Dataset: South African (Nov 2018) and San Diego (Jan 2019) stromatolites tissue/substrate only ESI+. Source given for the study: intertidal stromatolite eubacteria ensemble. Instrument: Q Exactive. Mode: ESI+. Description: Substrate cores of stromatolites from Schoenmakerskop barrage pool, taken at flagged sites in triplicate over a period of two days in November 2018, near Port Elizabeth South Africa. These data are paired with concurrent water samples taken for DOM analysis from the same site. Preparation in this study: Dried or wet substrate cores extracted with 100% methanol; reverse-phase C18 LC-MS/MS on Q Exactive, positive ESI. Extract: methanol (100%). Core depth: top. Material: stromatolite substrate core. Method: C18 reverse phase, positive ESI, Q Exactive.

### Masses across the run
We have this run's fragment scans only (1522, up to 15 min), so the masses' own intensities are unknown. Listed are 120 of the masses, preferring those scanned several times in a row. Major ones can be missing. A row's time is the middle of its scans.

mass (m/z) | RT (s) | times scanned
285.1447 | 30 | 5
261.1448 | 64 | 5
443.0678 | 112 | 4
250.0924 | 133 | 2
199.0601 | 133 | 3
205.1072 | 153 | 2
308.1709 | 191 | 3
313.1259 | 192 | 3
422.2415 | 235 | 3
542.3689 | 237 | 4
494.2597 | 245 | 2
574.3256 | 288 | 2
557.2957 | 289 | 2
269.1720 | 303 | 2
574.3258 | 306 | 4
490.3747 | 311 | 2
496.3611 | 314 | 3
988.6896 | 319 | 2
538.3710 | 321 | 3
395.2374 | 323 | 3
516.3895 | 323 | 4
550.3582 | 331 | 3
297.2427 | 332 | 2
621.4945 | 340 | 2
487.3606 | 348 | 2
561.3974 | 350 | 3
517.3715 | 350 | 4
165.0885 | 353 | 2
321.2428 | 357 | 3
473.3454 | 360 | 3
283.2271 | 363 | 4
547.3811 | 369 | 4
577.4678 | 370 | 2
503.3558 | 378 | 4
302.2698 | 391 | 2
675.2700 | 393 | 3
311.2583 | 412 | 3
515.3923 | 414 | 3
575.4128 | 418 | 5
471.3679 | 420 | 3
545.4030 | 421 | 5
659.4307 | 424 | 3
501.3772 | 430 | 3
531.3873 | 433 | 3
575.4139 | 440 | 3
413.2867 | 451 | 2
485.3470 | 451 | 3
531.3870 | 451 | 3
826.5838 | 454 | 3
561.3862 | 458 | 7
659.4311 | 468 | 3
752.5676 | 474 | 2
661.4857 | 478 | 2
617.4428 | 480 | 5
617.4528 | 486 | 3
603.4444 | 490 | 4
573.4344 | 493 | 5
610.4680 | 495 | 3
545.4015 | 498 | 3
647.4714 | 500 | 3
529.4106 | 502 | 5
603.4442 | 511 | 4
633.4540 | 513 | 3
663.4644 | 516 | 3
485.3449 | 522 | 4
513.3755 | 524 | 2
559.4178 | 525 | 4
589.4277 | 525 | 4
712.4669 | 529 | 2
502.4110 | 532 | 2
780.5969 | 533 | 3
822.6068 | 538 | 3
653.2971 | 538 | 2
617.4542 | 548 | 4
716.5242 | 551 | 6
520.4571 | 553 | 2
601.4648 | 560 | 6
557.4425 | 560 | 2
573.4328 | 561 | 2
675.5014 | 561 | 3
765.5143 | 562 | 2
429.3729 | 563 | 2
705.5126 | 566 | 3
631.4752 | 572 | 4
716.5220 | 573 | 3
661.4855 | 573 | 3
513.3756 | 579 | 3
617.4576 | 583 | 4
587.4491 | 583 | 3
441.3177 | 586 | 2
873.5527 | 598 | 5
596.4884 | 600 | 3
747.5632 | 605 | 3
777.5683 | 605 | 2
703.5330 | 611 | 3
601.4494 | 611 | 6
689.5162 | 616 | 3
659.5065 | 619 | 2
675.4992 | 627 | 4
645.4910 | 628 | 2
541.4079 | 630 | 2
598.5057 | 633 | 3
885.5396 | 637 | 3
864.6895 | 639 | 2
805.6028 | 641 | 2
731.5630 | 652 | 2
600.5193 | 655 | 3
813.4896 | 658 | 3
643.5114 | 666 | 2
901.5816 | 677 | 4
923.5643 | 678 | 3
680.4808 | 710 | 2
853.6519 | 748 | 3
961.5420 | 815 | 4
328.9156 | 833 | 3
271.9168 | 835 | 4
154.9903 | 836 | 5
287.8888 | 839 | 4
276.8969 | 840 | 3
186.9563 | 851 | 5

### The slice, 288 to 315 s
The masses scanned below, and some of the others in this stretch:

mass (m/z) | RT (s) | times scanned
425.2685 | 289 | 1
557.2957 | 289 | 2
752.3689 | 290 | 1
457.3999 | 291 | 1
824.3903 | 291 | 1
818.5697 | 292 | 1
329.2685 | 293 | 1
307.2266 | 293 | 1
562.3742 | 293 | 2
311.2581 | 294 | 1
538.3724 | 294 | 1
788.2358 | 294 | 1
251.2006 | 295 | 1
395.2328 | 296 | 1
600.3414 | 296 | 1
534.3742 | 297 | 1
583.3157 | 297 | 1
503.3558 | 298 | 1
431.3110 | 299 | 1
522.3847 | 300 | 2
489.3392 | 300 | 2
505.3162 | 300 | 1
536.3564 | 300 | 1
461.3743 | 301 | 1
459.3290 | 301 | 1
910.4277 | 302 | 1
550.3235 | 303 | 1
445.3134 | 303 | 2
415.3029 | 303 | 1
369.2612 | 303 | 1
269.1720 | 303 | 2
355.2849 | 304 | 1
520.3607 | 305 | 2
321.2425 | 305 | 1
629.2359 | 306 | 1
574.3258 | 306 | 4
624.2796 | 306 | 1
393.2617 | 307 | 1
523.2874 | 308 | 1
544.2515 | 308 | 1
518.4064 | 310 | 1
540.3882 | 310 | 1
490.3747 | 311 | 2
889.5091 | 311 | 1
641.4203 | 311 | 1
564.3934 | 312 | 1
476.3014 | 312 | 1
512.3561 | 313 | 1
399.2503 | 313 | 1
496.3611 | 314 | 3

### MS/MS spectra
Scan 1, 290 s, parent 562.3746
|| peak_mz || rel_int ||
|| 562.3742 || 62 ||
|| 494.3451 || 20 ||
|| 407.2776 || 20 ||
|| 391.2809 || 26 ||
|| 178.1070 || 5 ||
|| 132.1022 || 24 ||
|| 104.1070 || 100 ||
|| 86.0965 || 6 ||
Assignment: Tentatively LDGCC 22:6, CCC=CCC=CCC=CCC=CCC=CCC=CCCC(=O)OCC(O)COC(OCC[N+](C)(C)C)C(=O)[O-] or a related isomer (C32H51NO7, [M+H]+).
Possible structures for C32H51NO7 [M+H]+ (probability):
- LDGCC 22:6, CCC=CCC=CCC=CCC=CCC=CCC=CCCC(=O)OCC(O)COC(OCC[N+](C)(C)C)C(=O)[O-], p=0.22
- something else, p=0.78
Assigned peaks:
- 86.0965: C5H12N+
- 104.1070: C5H14NO+
- 132.1022: C6H14NO2+
- 178.1070: C7H16NO4+
- 407.2776: C24H39O5+
- 562.3742: precursor

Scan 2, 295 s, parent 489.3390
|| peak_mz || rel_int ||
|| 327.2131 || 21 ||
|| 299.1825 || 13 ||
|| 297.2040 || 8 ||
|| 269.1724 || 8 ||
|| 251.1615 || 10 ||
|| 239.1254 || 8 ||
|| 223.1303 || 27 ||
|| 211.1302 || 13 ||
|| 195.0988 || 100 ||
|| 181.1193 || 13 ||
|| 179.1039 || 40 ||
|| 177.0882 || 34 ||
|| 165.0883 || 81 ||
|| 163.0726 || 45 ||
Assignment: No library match. No confident formula.

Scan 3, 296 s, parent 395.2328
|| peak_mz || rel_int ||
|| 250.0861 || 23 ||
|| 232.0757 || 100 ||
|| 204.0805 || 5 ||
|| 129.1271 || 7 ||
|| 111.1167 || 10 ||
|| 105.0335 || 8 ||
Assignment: Composition C24H31N2O3+; not identified further. Much of the strong signal is not assigned to this ion.

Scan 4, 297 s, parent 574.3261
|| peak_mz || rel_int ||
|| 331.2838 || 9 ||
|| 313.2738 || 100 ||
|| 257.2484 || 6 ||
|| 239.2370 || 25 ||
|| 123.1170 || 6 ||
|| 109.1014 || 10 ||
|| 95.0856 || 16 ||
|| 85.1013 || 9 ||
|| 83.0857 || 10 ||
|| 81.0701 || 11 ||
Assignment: Tentatively the lipid SQMG 16:0 (C25H48O11S, [M+NH4]+).
Assigned peaks:
- 81.0701: C6H9+
- 83.0857: C6H11+
- 85.1013: C6H13+
- 95.0856: C7H11+
- 109.1014: C8H13+
- 123.1170: C9H15+
- 239.2370: C16H31O+
- 257.2484: C16H33O2+
- 313.2738: C19H37O3+
- 331.2838: C19H39O4+

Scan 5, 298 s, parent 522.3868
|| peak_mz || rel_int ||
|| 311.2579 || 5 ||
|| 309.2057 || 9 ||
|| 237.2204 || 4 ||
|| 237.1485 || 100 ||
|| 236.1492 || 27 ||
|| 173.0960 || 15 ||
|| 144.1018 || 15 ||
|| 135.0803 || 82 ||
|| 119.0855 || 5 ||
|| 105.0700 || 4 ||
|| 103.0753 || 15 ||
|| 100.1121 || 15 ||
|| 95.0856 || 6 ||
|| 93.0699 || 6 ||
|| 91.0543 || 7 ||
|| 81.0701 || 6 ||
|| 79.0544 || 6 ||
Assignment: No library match. No confident formula. Small ions: 100.1121 C6H14N+, 95.0856 C7H11+, 93.0699 C7H9+, 91.0543 C7H7+, 81.0701 C6H9+, 79.0544 C6H7+.

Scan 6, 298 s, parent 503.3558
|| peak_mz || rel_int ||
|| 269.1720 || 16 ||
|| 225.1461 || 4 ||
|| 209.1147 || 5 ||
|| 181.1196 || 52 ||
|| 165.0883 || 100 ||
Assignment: C25H52NaO8+; most likely C25H52O8 as [M+Na]+. No structure assigned. This ion alone may not settle the call.
Assigned peaks:
- 181.1196: C9H18NaO2+
- 225.1461: C11H22NaO3+
- 269.1720: C13H26NaO4+

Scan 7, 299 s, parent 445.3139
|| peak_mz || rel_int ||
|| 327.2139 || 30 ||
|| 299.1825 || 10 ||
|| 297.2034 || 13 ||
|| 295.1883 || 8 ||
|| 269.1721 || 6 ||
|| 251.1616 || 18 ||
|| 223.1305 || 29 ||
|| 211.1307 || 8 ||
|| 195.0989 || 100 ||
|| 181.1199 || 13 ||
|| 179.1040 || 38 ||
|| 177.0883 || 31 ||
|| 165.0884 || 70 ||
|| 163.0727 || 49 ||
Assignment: C22H46NaO7+; most likely C22H46O7 as [M+Na]+. No structure assigned. Likely class: Organooxygen compounds. This ion alone may not settle the call.
Assigned peaks:
- 181.1199: C9H18NaO2+
- 211.1307: C10H20NaO3+
- 269.1721: C13H26NaO4+
- 297.2034: C15H30NaO4+
- 299.1825: C14H28NaO5+
- 327.2139: C16H32NaO5+

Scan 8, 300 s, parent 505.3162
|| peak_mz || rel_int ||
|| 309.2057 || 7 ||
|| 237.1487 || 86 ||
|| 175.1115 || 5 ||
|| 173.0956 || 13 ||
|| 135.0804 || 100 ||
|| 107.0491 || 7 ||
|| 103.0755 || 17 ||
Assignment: Best ion formula, uncertain: C29H45O7+.
Possible structures for C29H44O7 [M+H]+ (probability):
- CCCCOCCOCC(O)COc1ccc(C(C)(C)c2ccc(OCC(COC)OC)cc2)cc1, p=0.34
- CCC(C)COc1ccc(C(C)(C)c2ccc(OCC(O)COCCOCCOCCO)cc2)cc1, p=0.05
- something else, p=0.61
Assigned peaks:
- 103.0755: C5H11O2+
- 107.0491: C7H7O+
- 135.0804: C9H11O+
- 173.0956: C12H13O+
- 175.1115: C12H15O+
- 237.1487: C14H21O3+
- 309.2057: C18H29O4+

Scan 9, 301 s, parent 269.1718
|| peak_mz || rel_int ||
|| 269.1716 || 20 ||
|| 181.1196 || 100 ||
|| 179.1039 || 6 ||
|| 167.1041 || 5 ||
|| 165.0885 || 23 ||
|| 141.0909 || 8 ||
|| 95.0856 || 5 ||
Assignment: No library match. No confident formula.

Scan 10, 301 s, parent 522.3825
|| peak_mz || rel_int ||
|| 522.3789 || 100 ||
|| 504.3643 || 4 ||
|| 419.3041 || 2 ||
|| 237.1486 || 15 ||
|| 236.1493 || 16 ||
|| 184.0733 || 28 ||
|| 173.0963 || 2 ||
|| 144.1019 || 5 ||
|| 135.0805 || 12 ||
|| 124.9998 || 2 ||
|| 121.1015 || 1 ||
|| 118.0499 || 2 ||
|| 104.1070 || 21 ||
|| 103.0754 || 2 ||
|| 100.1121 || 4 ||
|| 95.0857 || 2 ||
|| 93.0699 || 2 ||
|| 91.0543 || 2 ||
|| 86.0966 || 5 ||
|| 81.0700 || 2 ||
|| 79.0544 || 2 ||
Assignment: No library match. Ranked ion formulas (unconfirmed): C27H56NO6S+, score 0.39. Small ions: 144.1019 C7H14NO2+, 118.0499 C4H8NO3+, 104.1070 C5H14NO+, 103.0754 C5H11O2+, 100.1121 C6H14N+, 95.0857 C7H11+, 93.0699 C7H9+, 91.0543 C7H7+, 86.0966 C5H12N+, 81.0700 C6H9+, 79.0544 C6H7+. Possible markers: 104.1070 (choline).

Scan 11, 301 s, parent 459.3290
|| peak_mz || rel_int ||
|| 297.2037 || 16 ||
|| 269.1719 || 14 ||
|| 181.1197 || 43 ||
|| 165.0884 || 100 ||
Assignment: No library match. Ranked ion formulas (unconfirmed): C23H48NaO7+, score 0.31.

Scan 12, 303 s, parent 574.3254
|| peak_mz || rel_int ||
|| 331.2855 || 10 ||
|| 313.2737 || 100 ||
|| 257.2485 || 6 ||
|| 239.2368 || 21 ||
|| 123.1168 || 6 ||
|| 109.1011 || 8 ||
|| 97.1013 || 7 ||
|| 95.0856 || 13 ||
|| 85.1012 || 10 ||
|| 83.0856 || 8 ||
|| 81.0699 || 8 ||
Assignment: Tentatively the lipid SQMG 16:0 (C25H48O11S, [M+NH4]+).
Assigned peaks:
- 81.0699: C6H9+
- 83.0856: C6H11+
- 85.1012: C6H13+
- 95.0856: C7H11+
- 97.1013: C7H13+
- 109.1011: C8H13+
- 123.1168: C9H15+
- 239.2368: C16H31O+
- 257.2485: C16H33O2+
- 313.2737: C19H37O3+
- 331.2855: C19H39O4+

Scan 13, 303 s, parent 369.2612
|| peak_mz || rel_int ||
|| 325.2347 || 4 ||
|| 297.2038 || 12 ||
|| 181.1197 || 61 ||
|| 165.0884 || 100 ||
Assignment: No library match. No confident formula.

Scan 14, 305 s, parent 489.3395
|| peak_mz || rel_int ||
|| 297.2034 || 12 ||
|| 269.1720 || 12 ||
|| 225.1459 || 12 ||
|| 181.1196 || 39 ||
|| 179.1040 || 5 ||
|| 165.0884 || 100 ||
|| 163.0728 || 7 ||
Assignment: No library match. Ranked ion formulas (unconfirmed): C24H50NaO8+, score 0.20.

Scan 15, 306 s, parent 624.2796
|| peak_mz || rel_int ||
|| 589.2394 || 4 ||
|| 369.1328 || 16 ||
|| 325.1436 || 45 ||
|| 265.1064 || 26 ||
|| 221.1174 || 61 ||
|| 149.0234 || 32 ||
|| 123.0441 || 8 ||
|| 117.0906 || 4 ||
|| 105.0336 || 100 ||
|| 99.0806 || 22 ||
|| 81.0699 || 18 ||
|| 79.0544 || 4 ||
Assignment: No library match. Ranked ion formulas (unconfirmed): C27H47NO13P+, score 0.54; C34H42NO10+, score 0.27. Under C27H47NO13P+: assigned ions: 589.2394 C27H42O12P+, 369.1328 C14H26O9P+, 325.1436 C20H21O4+, 265.1064 C14H17O5+, 221.1174 C13H17O3+, 149.0234 C8H5O3+, 123.0441 C7H7O2+, 117.0906 C6H13O2+, 105.0336 C7H5O+, 99.0806 C6H11O+, 81.0699 C6H9+, 79.0544 C6H7+.

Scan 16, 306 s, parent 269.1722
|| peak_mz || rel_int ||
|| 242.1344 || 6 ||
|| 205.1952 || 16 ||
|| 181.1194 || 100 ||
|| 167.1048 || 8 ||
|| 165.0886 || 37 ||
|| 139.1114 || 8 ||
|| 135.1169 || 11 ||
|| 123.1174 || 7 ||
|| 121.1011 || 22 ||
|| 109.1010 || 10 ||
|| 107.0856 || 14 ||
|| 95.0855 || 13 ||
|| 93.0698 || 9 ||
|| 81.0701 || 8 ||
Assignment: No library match. Ranked ion formulas (unconfirmed): C13H26NaO4+, score 0.14.

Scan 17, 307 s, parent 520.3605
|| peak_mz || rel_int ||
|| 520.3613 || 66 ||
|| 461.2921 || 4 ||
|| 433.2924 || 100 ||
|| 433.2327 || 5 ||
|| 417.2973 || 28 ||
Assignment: Best ion formula, uncertain: C28H51NNaO6+. This scan alone may not settle the call.
Assigned peaks:
- 417.2973: C24H42NaO4+
- 433.2924: C24H42NaO5+ (loss of C4H9NO)
- 520.3613: precursor

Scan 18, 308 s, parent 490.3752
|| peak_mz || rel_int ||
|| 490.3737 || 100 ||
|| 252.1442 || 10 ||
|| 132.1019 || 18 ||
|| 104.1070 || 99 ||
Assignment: [M+H]+ of C26H51NO7; probably LDGCC 16:0, CCCCCCCCCCCCCCCC(=O)OCC(O)COC(OCC[N+](C)(C)C)C(=O)[O-] or a near isomer.
Possible structures for C26H51NO7 [M+H]+ (probability):
- LDGCC 16:0, CCCCCCCCCCCCCCCC(=O)OCC(O)COC(OCC[N+](C)(C)C)C(=O)[O-], p=0.36
- something else, p=0.64
Assigned peaks:
- 104.1070: C5H14NO+
- 132.1019: C6H14NO2+
- 252.1442: C10H22NO6+
- 490.3737: precursor

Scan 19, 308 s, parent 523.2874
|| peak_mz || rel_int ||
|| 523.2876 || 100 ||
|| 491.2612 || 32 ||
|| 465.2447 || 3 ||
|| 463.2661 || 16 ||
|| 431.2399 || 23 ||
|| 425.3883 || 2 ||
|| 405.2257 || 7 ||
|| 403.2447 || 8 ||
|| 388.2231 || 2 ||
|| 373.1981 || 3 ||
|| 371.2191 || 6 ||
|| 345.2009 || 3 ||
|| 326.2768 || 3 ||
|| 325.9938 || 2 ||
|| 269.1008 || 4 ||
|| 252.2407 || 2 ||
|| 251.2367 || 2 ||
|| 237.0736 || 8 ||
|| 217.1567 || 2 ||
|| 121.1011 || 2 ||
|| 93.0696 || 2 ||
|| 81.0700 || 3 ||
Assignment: Best ion formula, uncertain: C26H44NaO9+.
Assigned peaks:
- 81.0700: C6H9+
- 93.0696: C7H9+
- 121.1011: C9H13+
- 217.1567: C13H22NaO+
- 237.0736: C10H14NaO5+
- 251.2367: C17H31O+
- 371.2191: C21H32NaO4+
- 373.1981: C20H30NaO5+
- 403.2447: C22H36NaO5+
- 431.2399: C23H36NaO6+ (loss of C3H8O3)
- 463.2661: C24H40NaO7+ (loss of C2H4O2)
- 465.2447: C23H38NaO8+ (loss of C3H6O)
- 491.2612: C25H40NaO8+ (loss of CH4O)
- 523.2876: precursor

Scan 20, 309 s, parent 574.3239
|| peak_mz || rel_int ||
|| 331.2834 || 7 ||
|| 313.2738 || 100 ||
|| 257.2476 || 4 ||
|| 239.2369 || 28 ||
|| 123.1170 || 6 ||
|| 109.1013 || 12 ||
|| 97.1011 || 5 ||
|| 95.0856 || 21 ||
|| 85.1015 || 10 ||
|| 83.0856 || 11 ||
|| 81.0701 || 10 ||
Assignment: Tentatively the lipid SQMG 16:0 (C25H48O11S, [M+NH4]+).
Assigned peaks:
- 81.0701: C6H9+
- 83.0856: C6H11+
- 85.1015: C6H13+
- 95.0856: C7H11+
- 97.1011: C7H13+
- 109.1013: C8H13+
- 123.1170: C9H15+
- 239.2369: C16H31O+
- 257.2476: C16H33O2+
- 313.2738: C19H37O3+
- 331.2834: C19H39O4+

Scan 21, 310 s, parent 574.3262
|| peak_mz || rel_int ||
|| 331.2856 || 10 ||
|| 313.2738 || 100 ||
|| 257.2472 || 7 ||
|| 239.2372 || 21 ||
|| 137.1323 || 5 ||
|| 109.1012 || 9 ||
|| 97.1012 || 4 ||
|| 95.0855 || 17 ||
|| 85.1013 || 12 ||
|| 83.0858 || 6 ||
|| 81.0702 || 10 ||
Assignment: Tentatively the lipid SQMG 16:0 (C25H48O11S, [M+NH4]+).
Assigned peaks:
- 81.0702: C6H9+
- 83.0858: C6H11+
- 85.1013: C6H13+
- 95.0855: C7H11+
- 97.1012: C7H13+
- 109.1012: C8H13+
- 137.1323: C10H17+
- 239.2372: C16H31O+
- 257.2472: C16H33O2+
- 313.2738: C19H37O3+
- 331.2856: C19H39O4+

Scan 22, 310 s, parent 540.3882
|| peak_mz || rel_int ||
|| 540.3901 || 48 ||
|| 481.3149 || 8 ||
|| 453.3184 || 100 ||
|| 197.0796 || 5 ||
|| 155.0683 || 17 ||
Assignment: Best ion formula, uncertain: C28H55NNaO7+. This ion alone may not settle the call.
Assigned peaks:
- 155.0683: C6H12NaO3+
- 197.0796: C8H14NaO4+
- 453.3184: C24H46NaO6+ (loss of C4H9NO)
- 481.3149: C25H46NaO7+ (loss of C3H9N)
- 540.3901: precursor

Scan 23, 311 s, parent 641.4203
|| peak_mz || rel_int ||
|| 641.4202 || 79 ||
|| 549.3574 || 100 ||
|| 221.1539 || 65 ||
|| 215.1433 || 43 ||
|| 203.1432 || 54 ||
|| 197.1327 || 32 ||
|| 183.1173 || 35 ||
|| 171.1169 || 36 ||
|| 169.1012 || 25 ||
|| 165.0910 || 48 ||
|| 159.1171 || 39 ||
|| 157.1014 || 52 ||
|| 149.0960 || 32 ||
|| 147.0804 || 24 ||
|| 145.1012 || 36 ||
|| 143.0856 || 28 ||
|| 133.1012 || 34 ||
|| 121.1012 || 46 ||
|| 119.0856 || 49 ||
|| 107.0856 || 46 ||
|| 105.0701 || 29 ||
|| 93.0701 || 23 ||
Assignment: Composition C42H57O5+; not identified further. Likely class: Prenol lipids.
Possible structures for C42H58O6 [M+H-H2O]+ (probability):
- Fucoxanthin, CC(=O)OC1CC(C)(C)C(=C=CC(C)=CC=CC(C)=CC=CC=C(C)C=CC=C(C)C(=O)CC23OC2(C)CC(O)CC3(C)C)C(C)(O)C1, p=0.23
- something else, p=0.77
Assigned peaks:
- 93.0701: C7H9+
- 105.0701: C8H9+
- 107.0856: C8H11+
- 119.0856: C9H11+
- 121.1012: C9H13+
- 133.1012: C10H13+
- 143.0856: C11H11+
- 145.1012: C11H13+
- 147.0804: C10H11O+
- 149.0960: C10H13O+
- 157.1014: C12H13+
- 159.1171: C12H15+
- 165.0910: C10H13O2+
- 169.1012: C13H13+
- 171.1169: C13H15+
- 183.1173: C14H15+
- 197.1327: C15H17+
- 203.1432: C14H19O+
- 215.1433: C15H19O+
- 221.1539: C14H21O2+
- 549.3574: C35H49O5+ (loss of C7H8)
- 641.4202: precursor

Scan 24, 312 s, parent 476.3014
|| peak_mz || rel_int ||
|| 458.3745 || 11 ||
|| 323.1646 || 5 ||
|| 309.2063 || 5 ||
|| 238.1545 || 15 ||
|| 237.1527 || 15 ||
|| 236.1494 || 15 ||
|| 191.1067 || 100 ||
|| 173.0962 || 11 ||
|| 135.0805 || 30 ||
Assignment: Likely CCCCOCCOCC(O)COc1ccc(C(C)(C)c2ccc(OCC3CO3)cc2)cc1 (C27H38O6, [M+NH4]+). Likely class: Benzene and substituted derivatives.
Possible structures for C27H38O6 [M+NH4]+ (probability):
- CCCCOCCOCC(O)COc1ccc(C(C)(C)c2ccc(OCC3CO3)cc2)cc1, p=0.75
- something else, p=0.25
Assigned peaks:
- 135.0805: C9H11O+
- 173.0962: C12H13O+
- 191.1067: C12H15O2+ from *C(C)(C)c1ccc(OCC2CO2)cc1
- 236.1494: C10H22NO5+
- 309.2063: C18H29O4+ from *C(C)(C)c1ccc(OCC(O)COCCOCCCC)cc1

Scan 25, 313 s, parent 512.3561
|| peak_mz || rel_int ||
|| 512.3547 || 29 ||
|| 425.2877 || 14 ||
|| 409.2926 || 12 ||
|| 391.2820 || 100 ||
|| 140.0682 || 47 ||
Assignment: Comes out with scan 18, and together they fit one molecule, C26H51NO7, as [M+H]+ there and [M+Na]+ here. The ion is then C26H51NNaO7+.
Assigned peaks:
- 140.0682: C5H11NNaO2+
- 391.2820: C22H40NaO4+
- 409.2926: C22H42NaO5+
- 512.3547: precursor

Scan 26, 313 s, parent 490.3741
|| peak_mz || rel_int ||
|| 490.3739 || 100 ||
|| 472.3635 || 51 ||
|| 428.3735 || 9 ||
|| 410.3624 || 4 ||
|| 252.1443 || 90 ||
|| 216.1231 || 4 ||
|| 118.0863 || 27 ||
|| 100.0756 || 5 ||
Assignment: Best ion formula, uncertain: C26H52NO7+.
Assigned peaks:
- 100.0756: C5H10NO+
- 118.0863: C5H12NO2+
- 216.1231: C10H18NO4+
- 252.1443: C10H22NO6+
- 410.3624: C25H48NO3+ (loss of CH4O4)
- 428.3735: C25H50NO4+ (loss of CH2O3)
- 472.3635: C26H50NO6+ (loss of H2O)
- 490.3739: precursor

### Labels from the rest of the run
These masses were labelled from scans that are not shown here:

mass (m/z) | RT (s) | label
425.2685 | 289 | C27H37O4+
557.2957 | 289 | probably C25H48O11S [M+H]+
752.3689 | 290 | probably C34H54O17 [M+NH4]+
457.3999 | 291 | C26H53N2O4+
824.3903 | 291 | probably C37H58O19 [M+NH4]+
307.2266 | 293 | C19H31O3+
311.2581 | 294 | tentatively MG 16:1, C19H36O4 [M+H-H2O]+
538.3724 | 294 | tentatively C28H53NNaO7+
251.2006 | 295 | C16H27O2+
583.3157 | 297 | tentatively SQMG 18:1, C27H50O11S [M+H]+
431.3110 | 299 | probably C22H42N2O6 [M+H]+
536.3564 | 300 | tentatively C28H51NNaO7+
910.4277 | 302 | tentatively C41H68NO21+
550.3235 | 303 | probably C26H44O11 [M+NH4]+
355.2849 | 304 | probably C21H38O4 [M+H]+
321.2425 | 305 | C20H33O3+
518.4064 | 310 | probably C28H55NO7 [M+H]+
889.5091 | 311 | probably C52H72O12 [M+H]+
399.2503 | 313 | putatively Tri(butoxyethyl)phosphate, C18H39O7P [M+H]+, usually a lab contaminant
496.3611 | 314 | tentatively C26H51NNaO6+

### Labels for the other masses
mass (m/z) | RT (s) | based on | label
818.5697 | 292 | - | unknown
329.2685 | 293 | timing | probably [M+H]+ of the molecule that gives 311.2581 (tentatively MG 16:1)
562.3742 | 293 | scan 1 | tentatively LDGCC 22:6 or an isomer, C32H51NO7 [M+H]+
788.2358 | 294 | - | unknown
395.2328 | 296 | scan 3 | probably C24H31N2O3+ (the spectrum may be mixed)
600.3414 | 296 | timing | probably [M+NH4]+ of the molecule that gives 583.3157 (tentatively SQMG 18:1)
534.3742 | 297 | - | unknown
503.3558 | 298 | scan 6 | probably C25H52O8 [M+Na]+
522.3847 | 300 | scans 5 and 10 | unknown
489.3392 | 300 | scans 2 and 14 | unknown
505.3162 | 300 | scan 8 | tentatively C29H45O7+
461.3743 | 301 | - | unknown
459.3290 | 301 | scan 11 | unknown
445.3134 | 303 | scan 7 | probably C22H46O7 [M+Na]+
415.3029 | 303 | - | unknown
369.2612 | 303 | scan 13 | unknown
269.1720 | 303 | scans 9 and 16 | unknown
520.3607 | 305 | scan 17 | tentatively C28H51NNaO6+
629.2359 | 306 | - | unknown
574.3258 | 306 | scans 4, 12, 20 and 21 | tentatively SQMG 16:0, C25H48O11S [M+NH4]+
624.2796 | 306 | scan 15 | unknown
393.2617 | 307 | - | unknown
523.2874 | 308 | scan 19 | tentatively C26H44NaO9+
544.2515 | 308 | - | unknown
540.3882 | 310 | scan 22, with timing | probably [M+Na]+ of the molecule that gives 518.4064 (C28H55NO7)
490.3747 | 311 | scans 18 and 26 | likely LDGCC 16:0 or an isomer, C26H51NO7 [M+H]+
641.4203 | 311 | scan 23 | C42H57O5+
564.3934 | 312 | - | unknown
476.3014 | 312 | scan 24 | likely CCCCOCCOCC(O)COc1ccc(C(C)(C)c2ccc(OCC3CO3)cc2)cc1, C27H38O6 [M+NH4]+, usually a lab contaminant
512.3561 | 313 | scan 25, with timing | probably [M+Na]+ of the molecule that gives 490.3747 (likely LDGCC 16:0 or an isomer)

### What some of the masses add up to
- At 294 s, 2 masses probably come from one molecule, tentatively MG 16:1 (C19H36O4): 311.2581 [M+H-H2O]+ and 329.2685 [M+H]+.
- At 297 s, 2 masses probably come from one molecule, tentatively SQMG 18:1 (C27H50O11S): 583.3157 [M+H]+ and 600.3414 [M+NH4]+.
- At 310 s, 2 masses probably come from one molecule, C28H55NO7: 518.4064 [M+H]+ and 540.3882 [M+Na]+.
- At 311 s, 2 masses probably come from one molecule, likely LDGCC 16:0 or an isomer (C26H51NO7): 490.3747 [M+H]+ and 512.3561 [M+Na]+.